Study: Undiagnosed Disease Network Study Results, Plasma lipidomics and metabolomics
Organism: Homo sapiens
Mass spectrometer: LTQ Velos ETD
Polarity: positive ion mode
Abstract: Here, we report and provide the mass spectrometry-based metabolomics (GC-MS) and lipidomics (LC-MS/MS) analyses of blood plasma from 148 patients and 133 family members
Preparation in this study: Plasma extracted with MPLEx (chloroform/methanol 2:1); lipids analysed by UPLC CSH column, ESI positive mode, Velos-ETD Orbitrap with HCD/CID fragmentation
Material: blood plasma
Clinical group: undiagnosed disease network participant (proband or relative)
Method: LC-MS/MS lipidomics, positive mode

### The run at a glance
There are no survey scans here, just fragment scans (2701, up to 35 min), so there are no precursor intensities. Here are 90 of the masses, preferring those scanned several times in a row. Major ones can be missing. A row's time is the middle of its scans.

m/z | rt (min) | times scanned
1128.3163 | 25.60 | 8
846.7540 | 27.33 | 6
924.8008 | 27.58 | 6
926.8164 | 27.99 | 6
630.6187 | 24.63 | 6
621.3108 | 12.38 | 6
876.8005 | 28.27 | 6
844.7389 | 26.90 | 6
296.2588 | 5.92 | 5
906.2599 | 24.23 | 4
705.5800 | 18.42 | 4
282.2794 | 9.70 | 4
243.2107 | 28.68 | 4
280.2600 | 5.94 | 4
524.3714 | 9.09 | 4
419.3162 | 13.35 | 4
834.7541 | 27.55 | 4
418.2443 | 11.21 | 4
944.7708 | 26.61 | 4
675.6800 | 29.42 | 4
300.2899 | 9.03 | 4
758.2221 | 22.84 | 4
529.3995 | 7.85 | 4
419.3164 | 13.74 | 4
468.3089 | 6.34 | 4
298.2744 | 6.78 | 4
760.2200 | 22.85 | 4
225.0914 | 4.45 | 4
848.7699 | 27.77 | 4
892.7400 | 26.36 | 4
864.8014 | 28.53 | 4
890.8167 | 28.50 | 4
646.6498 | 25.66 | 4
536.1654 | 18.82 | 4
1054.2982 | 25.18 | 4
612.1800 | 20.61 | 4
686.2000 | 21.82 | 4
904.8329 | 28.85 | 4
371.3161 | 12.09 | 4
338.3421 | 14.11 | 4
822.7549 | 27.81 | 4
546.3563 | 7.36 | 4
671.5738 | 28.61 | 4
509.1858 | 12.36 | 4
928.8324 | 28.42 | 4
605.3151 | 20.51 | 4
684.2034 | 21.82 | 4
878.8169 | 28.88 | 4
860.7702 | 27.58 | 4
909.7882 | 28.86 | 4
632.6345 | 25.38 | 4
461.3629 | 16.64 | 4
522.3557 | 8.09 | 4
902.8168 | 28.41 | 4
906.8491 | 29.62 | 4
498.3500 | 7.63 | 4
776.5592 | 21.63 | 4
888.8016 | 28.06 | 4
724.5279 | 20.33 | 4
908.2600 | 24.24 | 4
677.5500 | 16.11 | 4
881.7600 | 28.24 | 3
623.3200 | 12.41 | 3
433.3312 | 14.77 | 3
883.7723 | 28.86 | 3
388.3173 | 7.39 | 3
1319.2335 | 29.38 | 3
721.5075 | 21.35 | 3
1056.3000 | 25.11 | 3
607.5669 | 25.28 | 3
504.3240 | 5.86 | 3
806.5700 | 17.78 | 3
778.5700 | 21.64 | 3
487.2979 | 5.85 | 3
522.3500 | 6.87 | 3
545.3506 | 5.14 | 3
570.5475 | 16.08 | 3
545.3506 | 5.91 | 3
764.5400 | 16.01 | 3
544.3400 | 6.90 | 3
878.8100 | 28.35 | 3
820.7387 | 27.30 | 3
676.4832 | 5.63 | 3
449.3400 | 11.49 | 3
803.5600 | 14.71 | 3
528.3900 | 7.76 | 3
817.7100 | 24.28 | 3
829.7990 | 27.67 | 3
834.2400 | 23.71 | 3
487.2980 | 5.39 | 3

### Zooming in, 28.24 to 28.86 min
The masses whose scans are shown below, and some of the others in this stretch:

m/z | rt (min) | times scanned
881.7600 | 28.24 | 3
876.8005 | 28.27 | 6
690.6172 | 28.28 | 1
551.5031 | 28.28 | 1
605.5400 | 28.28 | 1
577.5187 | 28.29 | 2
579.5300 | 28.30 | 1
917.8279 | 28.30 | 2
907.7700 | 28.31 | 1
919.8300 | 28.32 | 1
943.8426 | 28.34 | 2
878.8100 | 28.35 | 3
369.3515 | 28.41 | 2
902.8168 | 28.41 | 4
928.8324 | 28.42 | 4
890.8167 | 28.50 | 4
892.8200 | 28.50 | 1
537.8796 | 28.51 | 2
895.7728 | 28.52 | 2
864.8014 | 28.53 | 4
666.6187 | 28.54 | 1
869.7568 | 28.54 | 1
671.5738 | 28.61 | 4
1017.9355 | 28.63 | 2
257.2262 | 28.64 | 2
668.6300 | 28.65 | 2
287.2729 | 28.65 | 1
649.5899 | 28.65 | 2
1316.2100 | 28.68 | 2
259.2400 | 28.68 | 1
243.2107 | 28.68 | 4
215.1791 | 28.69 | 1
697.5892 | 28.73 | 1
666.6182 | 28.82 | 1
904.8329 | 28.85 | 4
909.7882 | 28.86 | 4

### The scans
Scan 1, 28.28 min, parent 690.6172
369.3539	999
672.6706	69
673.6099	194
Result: cholesteryl ester; CE 20:4; C47H76O2; [M+NH4]+.

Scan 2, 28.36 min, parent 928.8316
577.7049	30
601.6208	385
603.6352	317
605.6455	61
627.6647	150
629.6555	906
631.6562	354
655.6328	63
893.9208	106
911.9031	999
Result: Ion formula probably C59H110NO6+. A better scan would help confirm this.

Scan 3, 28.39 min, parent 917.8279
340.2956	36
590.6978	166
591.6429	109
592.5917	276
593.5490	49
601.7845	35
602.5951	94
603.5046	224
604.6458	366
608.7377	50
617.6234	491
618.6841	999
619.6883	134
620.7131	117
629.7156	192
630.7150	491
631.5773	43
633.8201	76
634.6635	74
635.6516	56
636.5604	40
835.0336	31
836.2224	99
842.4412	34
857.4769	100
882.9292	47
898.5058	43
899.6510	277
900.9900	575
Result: Composition C57H109N2O6+; not identified further. This ion alone may not settle the call.

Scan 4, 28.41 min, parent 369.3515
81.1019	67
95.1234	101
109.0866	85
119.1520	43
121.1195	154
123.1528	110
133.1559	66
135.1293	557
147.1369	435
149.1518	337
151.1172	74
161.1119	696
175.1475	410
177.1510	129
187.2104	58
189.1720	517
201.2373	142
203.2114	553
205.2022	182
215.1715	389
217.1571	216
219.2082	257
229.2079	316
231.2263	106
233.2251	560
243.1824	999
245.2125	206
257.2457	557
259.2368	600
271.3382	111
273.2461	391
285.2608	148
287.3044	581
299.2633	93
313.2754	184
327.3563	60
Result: Ion formula probably C27H45+. A better scan would help confirm this. Some main peaks are unassigned, so the spectrum may be mixed.

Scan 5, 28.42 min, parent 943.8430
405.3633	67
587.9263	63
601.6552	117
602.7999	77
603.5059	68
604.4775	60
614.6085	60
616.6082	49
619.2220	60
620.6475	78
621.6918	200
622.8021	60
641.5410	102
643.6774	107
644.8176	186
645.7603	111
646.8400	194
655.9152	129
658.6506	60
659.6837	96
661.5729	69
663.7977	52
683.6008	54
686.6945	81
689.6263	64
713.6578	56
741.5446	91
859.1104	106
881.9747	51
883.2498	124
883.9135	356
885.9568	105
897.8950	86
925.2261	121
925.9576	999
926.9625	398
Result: Ion formula probably C59H111N2O6+. This ion alone may not settle the call.

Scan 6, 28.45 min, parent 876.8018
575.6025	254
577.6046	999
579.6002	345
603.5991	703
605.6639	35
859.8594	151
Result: Ion formula probably C55H106NO6+. A better scan would help confirm this.

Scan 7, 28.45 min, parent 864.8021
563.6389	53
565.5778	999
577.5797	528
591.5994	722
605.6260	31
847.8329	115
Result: Ion formula probably C54H106NO6+. Estimated probability 0.84.

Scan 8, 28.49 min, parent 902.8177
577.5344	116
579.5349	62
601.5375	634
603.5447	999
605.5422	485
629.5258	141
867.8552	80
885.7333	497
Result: Composition C57H108NO6+; not identified further.

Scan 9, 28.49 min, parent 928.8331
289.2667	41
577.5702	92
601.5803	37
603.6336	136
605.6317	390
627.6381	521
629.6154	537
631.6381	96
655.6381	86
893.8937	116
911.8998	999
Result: Ion formula probably C59H110NO6+.

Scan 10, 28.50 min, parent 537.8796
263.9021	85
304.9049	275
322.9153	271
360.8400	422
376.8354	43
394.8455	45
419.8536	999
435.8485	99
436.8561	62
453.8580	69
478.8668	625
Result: Likely inorganic or metal-containing ion. Estimated probability 0.80.

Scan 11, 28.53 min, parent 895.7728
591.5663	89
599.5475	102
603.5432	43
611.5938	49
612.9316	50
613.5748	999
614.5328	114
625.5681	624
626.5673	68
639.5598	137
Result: Likely formula C56H104O6 ([M+Na]+, ion C56H104NaO6+). Estimated probability 0.92. Likely class: Glycerolipids. A better scan would help confirm this.
Peak formulas, by exact mass:
  613.5748 = C38H77O5+

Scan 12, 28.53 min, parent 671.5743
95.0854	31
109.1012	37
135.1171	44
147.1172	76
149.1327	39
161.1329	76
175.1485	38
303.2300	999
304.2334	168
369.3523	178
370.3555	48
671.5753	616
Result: A weak lead: CE 18:2, C45H76O2, [M+Na]+. Estimated probability 0.57.
Peak formulas, by exact mass:
  135.1171 = C10H15+
  147.1172 = C11H15+
  161.1329 = C12H17+
  303.2300 = C18H32NaO2+
  369.3523 = C27H45+
  671.5753 = precursor

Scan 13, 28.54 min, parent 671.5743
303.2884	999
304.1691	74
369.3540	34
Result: Composition C45H76NaO2+; not identified further. A better scan would help confirm this. Some main peaks are unassigned, so the spectrum may be mixed.

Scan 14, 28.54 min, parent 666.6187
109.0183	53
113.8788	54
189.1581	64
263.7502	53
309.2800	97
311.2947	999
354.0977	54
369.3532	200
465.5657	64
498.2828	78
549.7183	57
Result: Elutes with scan 12, and together they fit one molecule, C45H76O2, as [M+Na]+ there and [M+NH4]+ here. Likely the lipid CE 18:2 (C45H76O2, [M+NH4]+). A better scan would help confirm this. Estimated probability 0.89.
Peak formulas, by exact mass:
  309.2800 = C20H37O2+
  311.2947 = C20H39O2+
  369.3532 = C27H45+

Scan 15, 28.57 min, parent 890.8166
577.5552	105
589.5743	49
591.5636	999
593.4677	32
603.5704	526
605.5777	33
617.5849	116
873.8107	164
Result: Appears at about the same time as scan 11, and together they fit one molecule, C56H104O6, as [M+Na]+ there and [M+NH4]+ here. So this ion is probably C56H108NO6+.

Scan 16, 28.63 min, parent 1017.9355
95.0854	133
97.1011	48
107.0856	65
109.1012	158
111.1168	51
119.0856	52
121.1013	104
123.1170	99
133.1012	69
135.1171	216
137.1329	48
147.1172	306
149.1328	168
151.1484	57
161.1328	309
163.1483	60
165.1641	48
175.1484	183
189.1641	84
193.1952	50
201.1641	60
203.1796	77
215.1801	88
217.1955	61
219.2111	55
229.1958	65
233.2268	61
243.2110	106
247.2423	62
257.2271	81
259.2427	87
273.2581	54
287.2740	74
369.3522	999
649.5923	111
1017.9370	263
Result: Low-mass fragments fit 163.1483 C12H19+, 161.1328 C12H17+, 151.1484 C11H19+, 149.1328 C11H17+, 147.1172 C11H15+, 135.1171 C10H15+, 133.1012 C10H13+, 123.1170 C9H15+, 121.1013 C9H13+, 119.0856 C9H11+, 111.1168 C8H15+, 109.1012 C8H13+, 107.0856 C8H11+, 95.0854 C7H11+.

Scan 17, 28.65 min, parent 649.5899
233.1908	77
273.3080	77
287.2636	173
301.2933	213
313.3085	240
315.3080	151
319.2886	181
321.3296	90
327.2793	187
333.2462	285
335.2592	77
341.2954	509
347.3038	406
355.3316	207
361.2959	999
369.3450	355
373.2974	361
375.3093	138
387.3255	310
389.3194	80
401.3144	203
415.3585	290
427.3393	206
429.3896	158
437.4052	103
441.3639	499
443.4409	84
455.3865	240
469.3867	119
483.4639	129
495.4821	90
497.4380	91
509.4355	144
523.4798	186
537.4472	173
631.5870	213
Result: Comes out with scan 12, and together they fit one molecule, C45H76O2, as [M+Na]+ there and [M+H]+ here. The ion is then C45H77O2+.

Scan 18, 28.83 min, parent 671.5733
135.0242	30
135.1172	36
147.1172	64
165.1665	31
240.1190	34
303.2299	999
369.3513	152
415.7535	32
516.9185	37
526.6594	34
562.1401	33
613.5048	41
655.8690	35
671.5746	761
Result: This mass peaks at the same time as that of scan 14, and together they fit one molecule, C45H76O2, as [M+NH4]+ there and [M+Na]+ here. A weak lead: CE 18:2, C45H76O2, [M+Na]+. Estimated probability 0.55.
Peak formulas, by exact mass:
  147.1172 = C11H15+
  303.2299 = C18H32NaO2+
  369.3513 = C27H45+
  671.5746 = precursor

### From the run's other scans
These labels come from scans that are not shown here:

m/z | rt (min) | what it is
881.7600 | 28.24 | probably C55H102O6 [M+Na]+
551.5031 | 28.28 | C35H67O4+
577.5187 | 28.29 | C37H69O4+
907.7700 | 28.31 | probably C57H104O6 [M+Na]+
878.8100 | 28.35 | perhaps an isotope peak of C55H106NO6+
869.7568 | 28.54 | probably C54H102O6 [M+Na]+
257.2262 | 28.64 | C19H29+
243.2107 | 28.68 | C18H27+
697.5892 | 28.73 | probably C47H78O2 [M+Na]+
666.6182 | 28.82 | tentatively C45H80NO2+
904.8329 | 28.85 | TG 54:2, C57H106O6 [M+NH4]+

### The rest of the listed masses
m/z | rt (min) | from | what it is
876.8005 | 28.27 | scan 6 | tentatively C55H106NO6+
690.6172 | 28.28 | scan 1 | CE 20:4, C47H76O2 [M+NH4]+
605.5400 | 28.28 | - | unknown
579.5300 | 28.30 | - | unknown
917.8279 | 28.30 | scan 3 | probably C57H109N2O6+
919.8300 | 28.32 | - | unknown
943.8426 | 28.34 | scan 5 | tentatively C59H111N2O6+
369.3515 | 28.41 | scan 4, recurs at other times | tentatively C27H45+ (the spectrum may be mixed) (perhaps background, or a peak's tail)
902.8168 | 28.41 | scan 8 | probably C57H108NO6+
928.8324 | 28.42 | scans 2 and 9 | tentatively C59H110NO6+
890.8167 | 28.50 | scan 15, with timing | probably [M+NH4]+ of the molecule that gives 895.7728 (C56H104O6)
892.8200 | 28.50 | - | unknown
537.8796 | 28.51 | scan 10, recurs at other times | probably an inorganic or metal-containing ion (perhaps background, or a peak's tail)
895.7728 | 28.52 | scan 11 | probably C56H104O6 [M+Na]+
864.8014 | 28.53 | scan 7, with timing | probably [M+NH4]+ of the molecule that gives 869.7568 (C54H102O6)
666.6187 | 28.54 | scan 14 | likely CE 18:2, C45H76O2 [M+NH4]+
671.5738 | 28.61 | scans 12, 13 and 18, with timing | probably [M+Na]+ of the molecule that gives 666.6187 (likely CE 18:2)
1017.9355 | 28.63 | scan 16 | unknown
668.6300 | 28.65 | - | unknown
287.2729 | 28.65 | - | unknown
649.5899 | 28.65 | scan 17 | tentatively C45H77O2+ (the spectrum may be mixed)
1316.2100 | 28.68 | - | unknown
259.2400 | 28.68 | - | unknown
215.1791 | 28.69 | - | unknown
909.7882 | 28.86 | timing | probably [M+Na]+ of the molecule that gives 904.8329 (TG 54:2)

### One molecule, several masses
- At 28.52 min, 2 masses probably come from one molecule, C56H104O6: 895.7728 [M+Na]+ and 890.8167 [M+NH4]+.
- At 28.54 min, 2 masses probably come from one molecule, likely CE 18:2 (C45H76O2): 666.6187 [M+NH4]+ and 671.5738 [M+Na]+.
- At 28.54 min, 2 masses probably come from one molecule, C54H102O6: 869.7568 [M+Na]+ and 864.8014 [M+NH4]+.
- At 28.85 min, 2 masses probably come from one molecule, TG 54:2 (C57H106O6): 904.8329 [M+NH4]+ and 909.7882 [M+Na]+.